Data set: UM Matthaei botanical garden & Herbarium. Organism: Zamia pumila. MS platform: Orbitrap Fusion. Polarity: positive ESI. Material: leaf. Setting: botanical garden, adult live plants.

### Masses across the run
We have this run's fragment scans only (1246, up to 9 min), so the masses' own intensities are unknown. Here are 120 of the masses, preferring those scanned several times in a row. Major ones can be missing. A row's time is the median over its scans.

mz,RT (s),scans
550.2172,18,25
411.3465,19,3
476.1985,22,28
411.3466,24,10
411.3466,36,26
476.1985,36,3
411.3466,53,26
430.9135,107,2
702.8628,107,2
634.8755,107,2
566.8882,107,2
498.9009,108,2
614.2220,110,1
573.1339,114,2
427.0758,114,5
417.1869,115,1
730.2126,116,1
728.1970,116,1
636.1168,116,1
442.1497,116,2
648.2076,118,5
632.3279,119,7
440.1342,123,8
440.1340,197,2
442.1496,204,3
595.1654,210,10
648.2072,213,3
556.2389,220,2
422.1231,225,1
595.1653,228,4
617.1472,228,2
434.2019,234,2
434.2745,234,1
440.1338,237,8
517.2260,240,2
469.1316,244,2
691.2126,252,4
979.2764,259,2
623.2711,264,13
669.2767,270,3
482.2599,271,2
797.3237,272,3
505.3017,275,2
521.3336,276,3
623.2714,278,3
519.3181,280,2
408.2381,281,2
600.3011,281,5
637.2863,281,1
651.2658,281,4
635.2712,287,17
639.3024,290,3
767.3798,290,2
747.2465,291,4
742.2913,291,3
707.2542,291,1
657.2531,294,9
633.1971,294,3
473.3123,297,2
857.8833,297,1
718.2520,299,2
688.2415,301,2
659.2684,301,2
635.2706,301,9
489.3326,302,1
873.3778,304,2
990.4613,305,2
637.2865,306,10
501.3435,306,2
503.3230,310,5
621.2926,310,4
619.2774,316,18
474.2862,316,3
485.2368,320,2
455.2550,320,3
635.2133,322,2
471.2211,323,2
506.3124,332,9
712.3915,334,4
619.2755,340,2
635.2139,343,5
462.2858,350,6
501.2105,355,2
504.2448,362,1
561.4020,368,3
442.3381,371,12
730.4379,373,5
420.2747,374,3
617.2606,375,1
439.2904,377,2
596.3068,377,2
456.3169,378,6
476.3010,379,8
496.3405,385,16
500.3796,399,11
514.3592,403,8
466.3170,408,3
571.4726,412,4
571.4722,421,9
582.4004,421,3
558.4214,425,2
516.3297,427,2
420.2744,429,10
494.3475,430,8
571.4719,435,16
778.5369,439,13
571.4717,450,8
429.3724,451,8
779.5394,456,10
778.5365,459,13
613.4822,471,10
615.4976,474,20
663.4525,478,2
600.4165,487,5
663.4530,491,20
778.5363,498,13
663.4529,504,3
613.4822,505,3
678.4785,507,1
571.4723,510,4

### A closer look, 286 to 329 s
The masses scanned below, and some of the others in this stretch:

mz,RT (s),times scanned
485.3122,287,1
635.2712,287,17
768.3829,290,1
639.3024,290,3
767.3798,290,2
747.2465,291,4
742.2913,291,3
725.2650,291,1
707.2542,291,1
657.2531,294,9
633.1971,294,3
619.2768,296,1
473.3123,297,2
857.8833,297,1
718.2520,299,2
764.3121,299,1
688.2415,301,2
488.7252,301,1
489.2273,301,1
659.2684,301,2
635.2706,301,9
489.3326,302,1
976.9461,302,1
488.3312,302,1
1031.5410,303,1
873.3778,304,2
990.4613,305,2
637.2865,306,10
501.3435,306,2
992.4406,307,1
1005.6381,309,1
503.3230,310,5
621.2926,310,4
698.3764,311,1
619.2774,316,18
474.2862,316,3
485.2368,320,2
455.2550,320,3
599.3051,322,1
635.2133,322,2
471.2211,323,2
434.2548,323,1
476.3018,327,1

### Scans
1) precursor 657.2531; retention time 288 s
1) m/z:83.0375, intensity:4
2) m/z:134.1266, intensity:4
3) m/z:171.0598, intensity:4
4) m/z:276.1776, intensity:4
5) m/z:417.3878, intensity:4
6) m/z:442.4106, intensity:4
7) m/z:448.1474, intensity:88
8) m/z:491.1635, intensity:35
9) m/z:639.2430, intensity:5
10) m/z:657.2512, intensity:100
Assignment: Level 4: C34H39F2N2O7P | [M+H]+.
Peaks:
- 171.0598 C12H8F+
- 276.1776 C14H24F2NO2+
- 639.2430 C34H38F2N2O6P+ (H2O lost)
- 657.2512 C34H40F2N2O7P+ precursor

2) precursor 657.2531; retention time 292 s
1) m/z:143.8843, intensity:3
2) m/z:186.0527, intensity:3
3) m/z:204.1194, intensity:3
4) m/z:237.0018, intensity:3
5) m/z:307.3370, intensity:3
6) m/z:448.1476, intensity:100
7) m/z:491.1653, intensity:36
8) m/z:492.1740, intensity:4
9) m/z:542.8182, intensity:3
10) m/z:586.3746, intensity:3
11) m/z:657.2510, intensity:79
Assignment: Best ion formula, uncertain: C32H42NaO13+. A better scan would help confirm this. (p = 0.71).
Peaks:
- 448.1476 C24H25NaO7+•
- 657.2510 C32H42NaO13+ precursor

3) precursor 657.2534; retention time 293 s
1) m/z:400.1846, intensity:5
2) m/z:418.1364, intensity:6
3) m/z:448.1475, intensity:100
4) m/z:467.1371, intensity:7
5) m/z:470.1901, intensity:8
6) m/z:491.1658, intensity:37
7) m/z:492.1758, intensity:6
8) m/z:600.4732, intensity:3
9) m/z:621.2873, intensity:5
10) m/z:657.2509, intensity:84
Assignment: Best ion formula, uncertain: C32H42NaO13+. A better scan would help confirm this. (p = 0.70).
Peaks:
- 448.1475 C24H25NaO7+•
- 491.1658 C26H28NaO8+ (C6H14O5 lost)
- 657.2509 C32H42NaO13+ precursor

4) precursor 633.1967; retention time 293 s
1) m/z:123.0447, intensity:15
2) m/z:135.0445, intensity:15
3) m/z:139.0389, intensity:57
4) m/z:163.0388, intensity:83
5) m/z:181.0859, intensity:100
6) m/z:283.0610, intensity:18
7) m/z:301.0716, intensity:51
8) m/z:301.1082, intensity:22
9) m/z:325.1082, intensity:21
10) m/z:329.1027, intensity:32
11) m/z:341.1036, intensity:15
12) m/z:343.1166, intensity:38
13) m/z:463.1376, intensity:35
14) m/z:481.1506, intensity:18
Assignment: Ion C34H33O12+, likely [M+H]+ of C34H32O12; structure open. (p = 0.97).
Peaks:
- 123.0447 C7H7O2+
- 135.0445 C8H7O2+
- 139.0389 C7H7O3+
- 163.0388 C9H7O3+
- 181.0859 C10H13O3+
- 283.0610 C16H11O5+
- 301.0716 C16H13O6+
- 301.1082 C17H17O5+
- 325.1082 C19H17O5+
- 329.1027 C18H17O6+
- 341.1036 C19H17O6+
- 343.1166 C19H19O6+
- 463.1376 C26H23O8+ (C8H10O4 lost)
- 481.1506 C26H25O9+ (C8H8O3 lost)

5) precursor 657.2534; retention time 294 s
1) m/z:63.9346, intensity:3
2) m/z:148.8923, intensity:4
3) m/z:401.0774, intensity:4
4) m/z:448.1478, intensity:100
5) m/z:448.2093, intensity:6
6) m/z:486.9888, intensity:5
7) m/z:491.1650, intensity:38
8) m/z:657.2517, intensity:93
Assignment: Best ion formula, uncertain: C32H42NaO13+. A better scan would help confirm this. (p = 0.68).
Peaks:
- 448.1478 C24H25NaO7+•
- 657.2517 C32H42NaO13+ precursor

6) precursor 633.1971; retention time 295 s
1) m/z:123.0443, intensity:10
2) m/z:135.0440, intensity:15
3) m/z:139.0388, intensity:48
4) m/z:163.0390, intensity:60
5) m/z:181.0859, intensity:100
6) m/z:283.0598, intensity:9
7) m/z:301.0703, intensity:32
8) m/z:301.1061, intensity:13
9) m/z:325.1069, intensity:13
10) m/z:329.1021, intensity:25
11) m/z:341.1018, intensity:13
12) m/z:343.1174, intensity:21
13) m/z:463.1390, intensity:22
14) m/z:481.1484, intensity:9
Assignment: Ion C34H33O12+, likely [M+H]+ of C34H32O12; structure open. (p = 0.96).
Peaks:
- 123.0443 C7H7O2+
- 135.0440 C8H7O2+
- 139.0388 C7H7O3+
- 163.0390 C9H7O3+
- 181.0859 C10H13O3+
- 283.0598 C16H11O5+
- 301.0703 C16H13O6+
- 301.1061 C17H17O5+
- 325.1069 C19H17O5+
- 329.1021 C18H17O6+
- 341.1018 C19H17O6+
- 343.1174 C19H19O6+
- 463.1390 C26H23O8+ (C8H10O4 lost)
- 481.1484 C26H25O9+ (C8H8O3 lost)

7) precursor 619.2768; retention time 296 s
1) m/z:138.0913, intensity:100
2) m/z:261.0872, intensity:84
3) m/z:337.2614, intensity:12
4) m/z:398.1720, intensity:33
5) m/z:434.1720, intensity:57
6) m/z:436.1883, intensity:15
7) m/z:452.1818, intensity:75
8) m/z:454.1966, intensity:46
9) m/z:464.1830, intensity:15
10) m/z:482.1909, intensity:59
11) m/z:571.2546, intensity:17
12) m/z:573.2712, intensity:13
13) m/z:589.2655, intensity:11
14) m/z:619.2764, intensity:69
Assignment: Neutral losses: CH2O to 589.2655, CH2O2 to 573.2712. Ranked ion formulas (unconfirmed): C33H39N4O8+ 0.12. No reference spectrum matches.

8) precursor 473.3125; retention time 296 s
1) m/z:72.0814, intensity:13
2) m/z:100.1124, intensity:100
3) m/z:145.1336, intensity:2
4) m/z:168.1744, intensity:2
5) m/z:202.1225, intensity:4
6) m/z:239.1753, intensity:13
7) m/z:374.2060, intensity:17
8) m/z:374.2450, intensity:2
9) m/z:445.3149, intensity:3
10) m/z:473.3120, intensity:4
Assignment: Ion C26H41N4O4+, likely [M+H]+ of C26H40N4O4; structure open. (p = 0.94).
Peaks:
- 72.0814 C4H10N+
- 100.1124 C6H14N+
- 239.1753 C13H23N2O2+
- 374.2060 C20H28N3O4+ (C6H13N lost)
- 473.3120 C26H41N4O4+ precursor
Ranked candidates for C26H40N4O4 [M+H]+:
- CNC(CC(C)C)C(=O)NC1C(=O)NC(C(C)C)C(=O)NC=Cc2ccc(cc2)OC1C(C)C (0.09)
- CCC(C)C(NC)C(=O)NC1C(=O)NC(C(C)C)C(=O)NC=Cc2ccc(cc2)OC1C(C)C (in silico) (0.07)
- none of these (0.84)

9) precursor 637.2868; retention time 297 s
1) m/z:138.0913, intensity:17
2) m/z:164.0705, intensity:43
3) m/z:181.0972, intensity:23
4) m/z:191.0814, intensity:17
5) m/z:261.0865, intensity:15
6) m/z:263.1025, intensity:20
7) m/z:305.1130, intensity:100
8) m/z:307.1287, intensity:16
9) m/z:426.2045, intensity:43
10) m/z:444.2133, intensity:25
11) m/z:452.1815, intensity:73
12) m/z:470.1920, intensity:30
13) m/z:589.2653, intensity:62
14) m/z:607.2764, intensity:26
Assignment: Neutral losses: CH2O to 607.2764. Ranked ion formulas (unconfirmed): C33H41N4O9+ 0.16. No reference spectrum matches.

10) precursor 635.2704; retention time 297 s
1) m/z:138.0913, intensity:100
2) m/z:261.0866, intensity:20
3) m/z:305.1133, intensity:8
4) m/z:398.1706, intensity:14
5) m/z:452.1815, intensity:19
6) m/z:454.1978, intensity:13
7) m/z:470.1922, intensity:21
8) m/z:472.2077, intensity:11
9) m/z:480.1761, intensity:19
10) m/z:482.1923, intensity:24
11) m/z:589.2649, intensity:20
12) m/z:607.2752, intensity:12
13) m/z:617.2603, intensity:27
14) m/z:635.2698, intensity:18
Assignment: Ion C33H39N4O9+, likely [M+H]+ of C33H38N4O9; structure open. (p = 0.92).
Peaks:
- 138.0913 C8H12NO+
- 261.0866 C13H13N2O4+
- 305.1133 C15H17N2O5+
- 398.1706 C21H24N3O5+
- 452.1815 C24H26N3O6+ (C9H13NO3 lost)
- 454.1978 C24H28N3O6+ (C9H11NO3 lost)
- 470.1922 C24H28N3O7+ (C9H11NO2 lost)
- 472.2077 C24H30N3O7+ (C9H9NO2 lost)
- 480.1761 C25H26N3O7+ (C8H13NO2 lost)
- 482.1923 C25H28N3O7+ (C8H11NO2 lost)
- 589.2649 C32H37N4O7+ (CH2O2 lost)
- 607.2752 C32H39N4O8+ (CO lost)
- 617.2603 C33H37N4O8+ (H2O lost)
- 635.2698 C33H39N4O9+ precursor

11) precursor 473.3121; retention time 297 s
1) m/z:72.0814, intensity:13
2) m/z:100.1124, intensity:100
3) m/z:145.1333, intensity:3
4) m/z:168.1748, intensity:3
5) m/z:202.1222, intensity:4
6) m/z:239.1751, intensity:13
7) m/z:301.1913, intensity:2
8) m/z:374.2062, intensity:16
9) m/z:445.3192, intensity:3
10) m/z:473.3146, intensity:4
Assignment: Ion C26H41N4O4+, likely [M+H]+ of C26H40N4O4; structure open. (p = 0.94).
Peaks:
- 72.0814 C4H10N+
- 100.1124 C6H14N+
- 239.1751 C13H23N2O2+
- 374.2062 C20H28N3O4+ (C6H13N lost)
- 473.3146 C26H41N4O4+ precursor
Ranked candidates for C26H40N4O4 [M+H]+:
- CNC(CC(C)C)C(=O)NC1C(=O)NC(C(C)C)C(=O)NC=Cc2ccc(cc2)OC1C(C)C (0.09)
- CCC(C)C(NC)C(=O)NC1C(=O)NC(C(C)C)C(=O)NC=Cc2ccc(cc2)OC1C(C)C (in silico) (0.07)
- none of these (0.84)

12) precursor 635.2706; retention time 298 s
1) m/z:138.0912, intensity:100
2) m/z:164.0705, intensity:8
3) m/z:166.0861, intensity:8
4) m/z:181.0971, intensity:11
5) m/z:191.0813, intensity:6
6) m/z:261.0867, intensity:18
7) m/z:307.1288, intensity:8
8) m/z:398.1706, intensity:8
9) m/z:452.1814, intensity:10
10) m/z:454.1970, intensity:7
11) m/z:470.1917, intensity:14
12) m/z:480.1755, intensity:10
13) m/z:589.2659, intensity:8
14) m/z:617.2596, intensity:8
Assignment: Ion C33H39N4O9+, likely [M+H]+ of C33H38N4O9; structure open. (p = 0.93).
Peaks:
- 138.0912 C8H12NO+
- 164.0705 C9H10NO2+
- 166.0861 C9H12NO2+
- 181.0971 C9H13N2O2+
- 191.0813 C10H11N2O2+
- 261.0867 C13H13N2O4+
- 307.1288 C15H19N2O5+
- 398.1706 C21H24N3O5+
- 452.1814 C24H26N3O6+ (C9H13NO3 lost)
- 454.1970 C24H28N3O6+ (C9H11NO3 lost)
- 470.1917 C24H28N3O7+ (C9H11NO2 lost)
- 480.1755 C25H26N3O7+ (C8H13NO2 lost)
- 589.2659 C32H37N4O7+ (CH2O2 lost)
- 617.2596 C33H37N4O8+ (H2O lost)

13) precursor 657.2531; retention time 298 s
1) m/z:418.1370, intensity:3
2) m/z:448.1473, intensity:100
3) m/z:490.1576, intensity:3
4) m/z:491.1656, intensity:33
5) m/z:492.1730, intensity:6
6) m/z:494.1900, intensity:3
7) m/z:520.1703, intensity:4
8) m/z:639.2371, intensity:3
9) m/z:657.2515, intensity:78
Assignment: Best ion formula, uncertain: C32H42NaO13+. A better scan would help confirm this.

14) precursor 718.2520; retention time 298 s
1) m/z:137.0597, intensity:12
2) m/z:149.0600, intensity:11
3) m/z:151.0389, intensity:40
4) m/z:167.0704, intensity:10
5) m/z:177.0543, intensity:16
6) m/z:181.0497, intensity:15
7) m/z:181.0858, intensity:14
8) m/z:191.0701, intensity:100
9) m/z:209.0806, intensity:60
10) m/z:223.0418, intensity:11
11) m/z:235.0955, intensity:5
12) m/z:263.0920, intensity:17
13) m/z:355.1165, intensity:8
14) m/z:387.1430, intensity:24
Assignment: Ranked ion formulas (unconfirmed): C38H40NO13+ 0.09; C29H45NNaO18+ 0.08. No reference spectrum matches.

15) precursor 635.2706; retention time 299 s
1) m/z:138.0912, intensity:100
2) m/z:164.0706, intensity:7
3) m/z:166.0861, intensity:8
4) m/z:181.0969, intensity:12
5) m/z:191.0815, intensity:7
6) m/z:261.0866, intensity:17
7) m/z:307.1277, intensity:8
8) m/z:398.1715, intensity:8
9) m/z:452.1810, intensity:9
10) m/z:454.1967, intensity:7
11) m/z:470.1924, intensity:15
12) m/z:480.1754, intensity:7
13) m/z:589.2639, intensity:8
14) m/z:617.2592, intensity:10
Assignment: Ion C33H39N4O9+, likely [M+H]+ of C33H38N4O9; structure open. (p = 0.93).
Peaks:
- 138.0912 C8H12NO+
- 164.0706 C9H10NO2+
- 166.0861 C9H12NO2+
- 181.0969 C9H13N2O2+
- 191.0815 C10H11N2O2+
- 261.0866 C13H13N2O4+
- 307.1277 C15H19N2O5+
- 398.1715 C21H24N3O5+
- 452.1810 C24H26N3O6+ (C9H13NO3 lost)
- 454.1967 C24H28N3O6+ (C9H11NO3 lost)
- 470.1924 C24H28N3O7+ (C9H11NO2 lost)
- 480.1754 C25H26N3O7+ (C8H13NO2 lost)
- 589.2639 C32H37N4O7+ (CH2O2 lost)
- 617.2592 C33H37N4O8+ (H2O lost)

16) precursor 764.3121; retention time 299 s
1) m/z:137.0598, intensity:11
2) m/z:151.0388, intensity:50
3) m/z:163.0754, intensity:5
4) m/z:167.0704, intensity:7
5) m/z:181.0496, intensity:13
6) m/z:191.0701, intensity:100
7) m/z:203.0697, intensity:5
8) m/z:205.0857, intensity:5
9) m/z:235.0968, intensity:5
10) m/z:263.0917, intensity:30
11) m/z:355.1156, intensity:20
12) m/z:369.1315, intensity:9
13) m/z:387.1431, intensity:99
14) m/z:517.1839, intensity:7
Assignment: Tentatively COc1cc(C2OC(c3cc(OC)c(OC(CO)C(O)c4ccc(OC5OC(CO)C(O)C(O)C5O)c(OC)c4)c(OC)c3)C3COCC23)ccc1O or a related isomer (C37H46O16, [M+NH4]+). (p = 0.52).
Peaks:
- 137.0598 C8H9O2+
- 151.0388 C8H7O3+
- 163.0754 C10H11O2+
- 167.0704 C9H11O3+
- 181.0496 C9H9O4+
- 191.0701 C11H11O3+
- 203.0697 C12H11O3+
- 205.0857 C12H13O3+
- 235.0968 C13H15O4+
- 263.0917 C14H15O5+
- 387.1431 C21H23O7+

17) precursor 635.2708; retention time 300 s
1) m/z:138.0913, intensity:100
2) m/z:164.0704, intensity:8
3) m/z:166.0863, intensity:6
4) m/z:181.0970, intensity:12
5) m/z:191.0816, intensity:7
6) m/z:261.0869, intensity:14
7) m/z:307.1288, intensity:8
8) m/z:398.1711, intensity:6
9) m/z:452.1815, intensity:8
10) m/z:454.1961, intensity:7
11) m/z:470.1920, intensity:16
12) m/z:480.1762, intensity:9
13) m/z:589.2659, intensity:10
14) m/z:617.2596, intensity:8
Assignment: Ion C33H39N4O9+, likely [M+H]+ of C33H38N4O9; structure open. (p = 0.93).
Peaks:
- 138.0913 C8H12NO+
- 164.0704 C9H10NO2+
- 166.0863 C9H12NO2+
- 181.0970 C9H13N2O2+
- 191.0816 C10H11N2O2+
- 261.0869 C13H13N2O4+
- 307.1288 C15H19N2O5+
- 398.1711 C21H24N3O5+
- 452.1815 C24H26N3O6+ (C9H13NO3 lost)
- 454.1961 C24H28N3O6+ (C9H11NO3 lost)
- 470.1920 C24H28N3O7+ (C9H11NO2 lost)
- 480.1762 C25H26N3O7+ (C8H13NO2 lost)
- 589.2659 C32H37N4O7+ (CH2O2 lost)
- 617.2596 C33H37N4O8+ (H2O lost)

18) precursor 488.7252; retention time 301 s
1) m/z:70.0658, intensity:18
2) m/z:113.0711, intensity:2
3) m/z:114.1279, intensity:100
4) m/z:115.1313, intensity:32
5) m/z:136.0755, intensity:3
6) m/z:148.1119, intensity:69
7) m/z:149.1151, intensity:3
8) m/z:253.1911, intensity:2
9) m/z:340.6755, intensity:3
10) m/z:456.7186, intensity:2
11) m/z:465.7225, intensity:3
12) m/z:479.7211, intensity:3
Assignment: Fragments with one fitting formula: 148.1119 C10H14N+, 114.1279 C7H16N+, 70.0658 C4H8N+. Formula: undetermined. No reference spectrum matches.

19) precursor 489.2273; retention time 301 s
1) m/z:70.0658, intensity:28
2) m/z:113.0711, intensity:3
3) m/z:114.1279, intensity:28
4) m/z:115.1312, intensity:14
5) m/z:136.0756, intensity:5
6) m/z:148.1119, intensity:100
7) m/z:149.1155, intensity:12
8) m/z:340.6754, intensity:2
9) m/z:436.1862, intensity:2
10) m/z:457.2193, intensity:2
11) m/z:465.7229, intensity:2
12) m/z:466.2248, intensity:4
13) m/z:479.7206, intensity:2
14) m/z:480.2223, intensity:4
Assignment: Fragments with one fitting formula: 148.1119 C10H14N+, 114.1279 C7H16N+, 70.0658 C4H8N+. Formula: undetermined. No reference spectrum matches.

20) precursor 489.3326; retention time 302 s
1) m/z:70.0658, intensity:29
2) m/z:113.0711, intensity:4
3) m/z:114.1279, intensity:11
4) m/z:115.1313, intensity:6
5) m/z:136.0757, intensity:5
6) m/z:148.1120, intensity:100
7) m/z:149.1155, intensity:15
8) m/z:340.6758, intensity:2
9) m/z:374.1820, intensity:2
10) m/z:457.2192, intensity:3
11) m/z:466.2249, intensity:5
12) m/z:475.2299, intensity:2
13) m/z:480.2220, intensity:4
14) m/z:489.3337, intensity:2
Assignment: Best ion formula, uncertain: C28H45N2O5+. (p = 0.58).
Peaks:
- 70.0658 C4H8N+
- 114.1279 C7H16N+
- 136.0757 C8H10NO+
- 148.1120 C10H14N+
- 489.3337 C28H45N2O5+ precursor

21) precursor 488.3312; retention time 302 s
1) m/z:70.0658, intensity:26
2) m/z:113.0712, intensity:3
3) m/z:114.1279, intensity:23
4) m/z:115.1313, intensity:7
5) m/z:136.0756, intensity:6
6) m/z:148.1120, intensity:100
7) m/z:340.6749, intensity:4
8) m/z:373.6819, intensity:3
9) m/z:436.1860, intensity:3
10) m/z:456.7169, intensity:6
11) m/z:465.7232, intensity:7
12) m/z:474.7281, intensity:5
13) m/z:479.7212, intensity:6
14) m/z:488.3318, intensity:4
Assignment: Best ion formula, uncertain: C27H43N4O4+. The selected precursor is its M+1 isotope peak. (p = 0.61)

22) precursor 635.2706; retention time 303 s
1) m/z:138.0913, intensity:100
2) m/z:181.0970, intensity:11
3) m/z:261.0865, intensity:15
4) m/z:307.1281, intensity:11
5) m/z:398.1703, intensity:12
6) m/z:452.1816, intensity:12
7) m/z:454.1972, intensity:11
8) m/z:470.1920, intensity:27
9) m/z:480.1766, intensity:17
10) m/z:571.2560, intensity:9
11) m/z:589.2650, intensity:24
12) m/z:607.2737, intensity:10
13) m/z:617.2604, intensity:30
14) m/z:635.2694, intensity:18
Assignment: Ion C33H39N4O9+, likely [M+H]+ of C33H38N4O9; structure open. (p = 0.93). Likely class: Tetrapyrroles and derivatives.
Peaks:
- 138.0913 C8H12NO+
- 181.0970 C9H13N2O2+
- 261.0865 C13H13N2O4+
- 307.1281 C15H19N2O5+
- 398.1703 C21H24N3O5+
- 452.1816 C24H26N3O6+ (C9H13NO3 lost)
- 454.1972 C24H28N3O6+ (C9H11NO3 lost)
- 470.1920 C24H28N3O7+ (C9H11NO2 lost)
- 480.1766 C25H26N3O7+ (C8H13NO2 lost)
- 571.2560 C32H35N4O6+ (CH2O2 + H2O lost)
- 589.2650 C32H37N4O7+ (CH2O2 lost)
- 607.2737 C32H39N4O8+ (CO lost)
- 617.2604 C33H37N4O8+ (H2O lost)
- 635.2694 C33H39N4O9+ precursor

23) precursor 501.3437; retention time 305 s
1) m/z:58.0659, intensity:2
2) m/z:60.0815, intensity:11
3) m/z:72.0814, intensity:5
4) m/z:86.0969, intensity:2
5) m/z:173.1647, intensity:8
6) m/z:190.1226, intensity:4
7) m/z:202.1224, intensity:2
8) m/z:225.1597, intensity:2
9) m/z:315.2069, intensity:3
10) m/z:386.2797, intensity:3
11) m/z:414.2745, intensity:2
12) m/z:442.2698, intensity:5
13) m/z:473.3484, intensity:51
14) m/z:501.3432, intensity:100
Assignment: Composition C28H45N4O4+; not identified further. (p = 0.93).
Peaks:
- 60.0815 C3H10N+
- 72.0814 C4H10N+
- 173.1647 C9H21N2O+
- 190.1226 C12H16NO+
- 202.1224 C13H16NO+
- 315.2069 C19H27N2O2+ (C9H18N2O2 lost)
- 386.2797 C23H36N3O2+ (C5H9NO2 lost)
- 414.2745 C24H36N3O3+ (C4H9NO lost)
- 442.2698 C25H36N3O4+ (C3H9N lost)
- 473.3484 C27H45N4O3+ (CO lost)
- 501.3432 C28H45N4O4+ precursor

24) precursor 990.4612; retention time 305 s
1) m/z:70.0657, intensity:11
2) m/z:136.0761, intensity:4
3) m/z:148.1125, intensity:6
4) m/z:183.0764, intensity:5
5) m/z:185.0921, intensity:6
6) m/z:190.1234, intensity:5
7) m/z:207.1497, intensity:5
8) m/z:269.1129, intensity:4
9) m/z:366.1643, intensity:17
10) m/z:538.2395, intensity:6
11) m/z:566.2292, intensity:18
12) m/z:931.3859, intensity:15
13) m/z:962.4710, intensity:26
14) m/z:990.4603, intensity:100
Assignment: Neutral losses: C3H9N to 931.3859. Fragments with one fitting formula: 148.1125 C10H14N+, 136.0761 C8H10NO+, 70.0657 C4H8N+. Formula: undetermined. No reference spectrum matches.

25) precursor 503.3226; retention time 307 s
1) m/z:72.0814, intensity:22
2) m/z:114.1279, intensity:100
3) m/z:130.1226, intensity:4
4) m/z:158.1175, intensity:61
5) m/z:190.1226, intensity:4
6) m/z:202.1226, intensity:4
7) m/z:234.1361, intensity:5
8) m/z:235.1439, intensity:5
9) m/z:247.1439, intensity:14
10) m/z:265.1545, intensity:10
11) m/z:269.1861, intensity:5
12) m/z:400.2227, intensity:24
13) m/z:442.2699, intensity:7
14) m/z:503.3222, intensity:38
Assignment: Ion C27H43N4O5+, likely [M+H]+ of C27H42N4O5; structure open. (p = 0.92). Likely class: Carboxylic acids and derivatives.
Peaks:
- 72.0814 C4H10N+
- 114.1279 C7H16N+
- 130.1226 C7H16NO+
- 158.1175 C8H16NO2+
- 190.1226 C12H16NO+
- 235.1439 C13H19N2O2+
- 247.1439 C14H19N2O2+
- 265.1545 C14H21N2O3+
- 269.1861 C14H25N2O3+
- 400.2227 C22H30N3O4+ (C5H13NO lost)
- 442.2699 C25H36N3O4+ (C2H7NO lost)
- 503.3222 C27H43N4O5+ precursor

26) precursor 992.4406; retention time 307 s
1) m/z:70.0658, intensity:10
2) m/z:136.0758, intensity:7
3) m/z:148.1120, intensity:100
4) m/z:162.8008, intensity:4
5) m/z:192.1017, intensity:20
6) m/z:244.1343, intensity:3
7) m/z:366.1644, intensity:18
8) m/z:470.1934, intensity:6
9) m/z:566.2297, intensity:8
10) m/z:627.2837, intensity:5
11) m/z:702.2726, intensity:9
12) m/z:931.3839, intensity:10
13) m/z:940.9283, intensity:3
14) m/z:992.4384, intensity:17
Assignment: Fragments with one fitting formula: 148.1120 C10H14N+, 136.0758 C8H10NO+, 70.0658 C4H8N+. Formula: undetermined. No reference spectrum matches.

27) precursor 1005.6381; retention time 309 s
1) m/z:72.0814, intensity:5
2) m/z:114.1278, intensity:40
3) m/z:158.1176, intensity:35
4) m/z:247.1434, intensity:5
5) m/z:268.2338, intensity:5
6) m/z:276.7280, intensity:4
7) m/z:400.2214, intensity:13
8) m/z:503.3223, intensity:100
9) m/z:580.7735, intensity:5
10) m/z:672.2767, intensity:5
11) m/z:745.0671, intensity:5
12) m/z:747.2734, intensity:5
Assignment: Elutes with scan 25, and the two masses fit one molecule, C27H42N4O5, as [M+H]+ there and [2M+H]+ here. That would make the ion C54H85N8O10+.
Peaks:
- 72.0814 C4H10N+
- 114.1278 C7H16N+
- 158.1176 C8H16NO2+
- 247.1434 C14H19N2O2+

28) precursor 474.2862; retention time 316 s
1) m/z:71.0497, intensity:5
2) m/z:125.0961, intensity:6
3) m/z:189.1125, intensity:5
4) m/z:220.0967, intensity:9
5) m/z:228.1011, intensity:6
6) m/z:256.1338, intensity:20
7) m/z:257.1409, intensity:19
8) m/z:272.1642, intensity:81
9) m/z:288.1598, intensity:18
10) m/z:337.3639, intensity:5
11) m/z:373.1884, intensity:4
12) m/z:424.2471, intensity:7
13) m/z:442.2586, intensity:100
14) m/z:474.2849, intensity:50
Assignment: Best ion formula, uncertain: C27H40NO6+. (p = 0.51).
Peaks:
- 71.0497 C4H7O+
- 125.0961 C8H13O+
- 189.1125 C9H17O4+
- 220.0967 C12H14NO3+
- 228.1011 C14H14NO2+
- 256.1338 C16H18NO2+
- 257.1409 C16H19NO2+•
- 272.1642 C17H22NO2+
- 288.1598 C17H22NO3+ (C10H18O3 lost)
- 424.2471 C26H34NO4+
- 442.2586 C26H36NO5+ (CH4O lost)
- 474.2849 C27H40NO6+ precursor

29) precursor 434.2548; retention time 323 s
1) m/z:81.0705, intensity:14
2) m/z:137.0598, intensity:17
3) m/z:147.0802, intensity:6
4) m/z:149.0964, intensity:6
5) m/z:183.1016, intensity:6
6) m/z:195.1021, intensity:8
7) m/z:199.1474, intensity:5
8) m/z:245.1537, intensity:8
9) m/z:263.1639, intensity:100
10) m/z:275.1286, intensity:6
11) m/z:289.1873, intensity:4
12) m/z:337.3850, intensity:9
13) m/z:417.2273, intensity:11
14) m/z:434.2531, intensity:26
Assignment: Best ion formula, uncertain: C24H36NO6+. (p = 0.70).
Peaks:
- 81.0705 C6H9+
- 137.0598 C8H9O2+
- 147.0802 C10H11O+
- 149.0964 C10H13O+
- 183.1016 C10H15O3+
- 195.1021 C11H15O3+
- 199.1474 C15H19+
- 245.1537 C16H21O2+ (C8H15NO4 lost)
- 263.1639 C16H23O3+ (C8H13NO3 lost)
- 275.1286 C16H19O4+ (C8H17NO2 lost)
- 417.2273 C24H33O6+ (NH3 lost)
- 434.2531 C24H36NO6+ precursor

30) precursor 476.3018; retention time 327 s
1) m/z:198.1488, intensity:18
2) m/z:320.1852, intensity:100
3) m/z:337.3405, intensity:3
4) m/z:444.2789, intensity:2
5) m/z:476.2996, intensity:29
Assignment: Composition C27H42NO6+; not identified further. (p = 0.94).
Peaks:
- 198.1488 C11H20NO2+
- 320.1852 C18H26NO4+ (C9H16O2 lost)
- 476.2996 C27H42NO6+ precursor

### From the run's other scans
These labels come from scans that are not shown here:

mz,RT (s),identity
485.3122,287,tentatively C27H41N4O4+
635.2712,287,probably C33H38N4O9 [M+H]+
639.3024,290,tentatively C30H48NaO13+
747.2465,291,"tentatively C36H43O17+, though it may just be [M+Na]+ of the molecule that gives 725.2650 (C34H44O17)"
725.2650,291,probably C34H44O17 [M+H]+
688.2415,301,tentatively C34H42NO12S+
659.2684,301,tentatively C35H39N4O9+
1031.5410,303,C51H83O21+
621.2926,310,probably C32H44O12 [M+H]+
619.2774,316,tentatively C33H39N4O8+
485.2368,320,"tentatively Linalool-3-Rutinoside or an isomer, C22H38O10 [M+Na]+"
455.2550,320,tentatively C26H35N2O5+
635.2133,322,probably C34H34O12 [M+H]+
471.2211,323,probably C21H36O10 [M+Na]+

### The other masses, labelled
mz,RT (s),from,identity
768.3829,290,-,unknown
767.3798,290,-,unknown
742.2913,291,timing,probably [M+NH4]+ of the molecule that gives 725.2650 (C34H44O17)
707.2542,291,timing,probably [M+H-H2O]+ of the molecule that gives 725.2650 (C34H44O17)
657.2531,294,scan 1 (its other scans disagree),probably C34H39F2N2O7P [M+H]+
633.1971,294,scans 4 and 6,probably C34H32O12 [M+H]+
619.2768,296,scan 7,unknown
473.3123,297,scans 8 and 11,probably C26H40N4O4 [M+H]+
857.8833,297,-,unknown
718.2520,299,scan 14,unknown
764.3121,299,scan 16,"tentatively COc1cc(C2OC(c3cc(OC)c(OC(CO)C(O)c4ccc(OC5OC(CO)C(O)C(O)C5O)c(OC)c4)c(OC)c3)C3COCC23)ccc1O or an isomer, C37H46O16 [M+NH4]+"
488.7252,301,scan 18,unknown
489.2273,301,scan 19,unknown
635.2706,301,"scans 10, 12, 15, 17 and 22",probably C33H38N4O9 [M+H]+
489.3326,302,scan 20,tentatively C28H45N2O5+
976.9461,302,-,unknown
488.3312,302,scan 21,perhaps an isotope peak of C27H43N4O4+
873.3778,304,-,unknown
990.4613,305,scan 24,unknown
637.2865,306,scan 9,unknown
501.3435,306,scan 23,C28H45N4O4+
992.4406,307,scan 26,unknown
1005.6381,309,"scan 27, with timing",probably [2M+H]+ of the molecule that gives 503.3230 (C27H42N4O5)
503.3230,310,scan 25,probably C27H42N4O5 [M+H]+
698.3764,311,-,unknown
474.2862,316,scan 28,tentatively C27H40NO6+
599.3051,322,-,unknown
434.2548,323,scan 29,tentatively C24H36NO6+
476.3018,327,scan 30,C27H42NO6+

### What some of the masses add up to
- At 291 s, 3 masses probably come from one molecule, C34H44O17: 725.2650 [M+H]+, 742.2913 [M+NH4]+ and 707.2542 [M+H-H2O]+.
- At 310 s, 2 masses probably come from one molecule, C27H42N4O5: 503.3230 [M+H]+ and 1005.6381 [2M+H]+.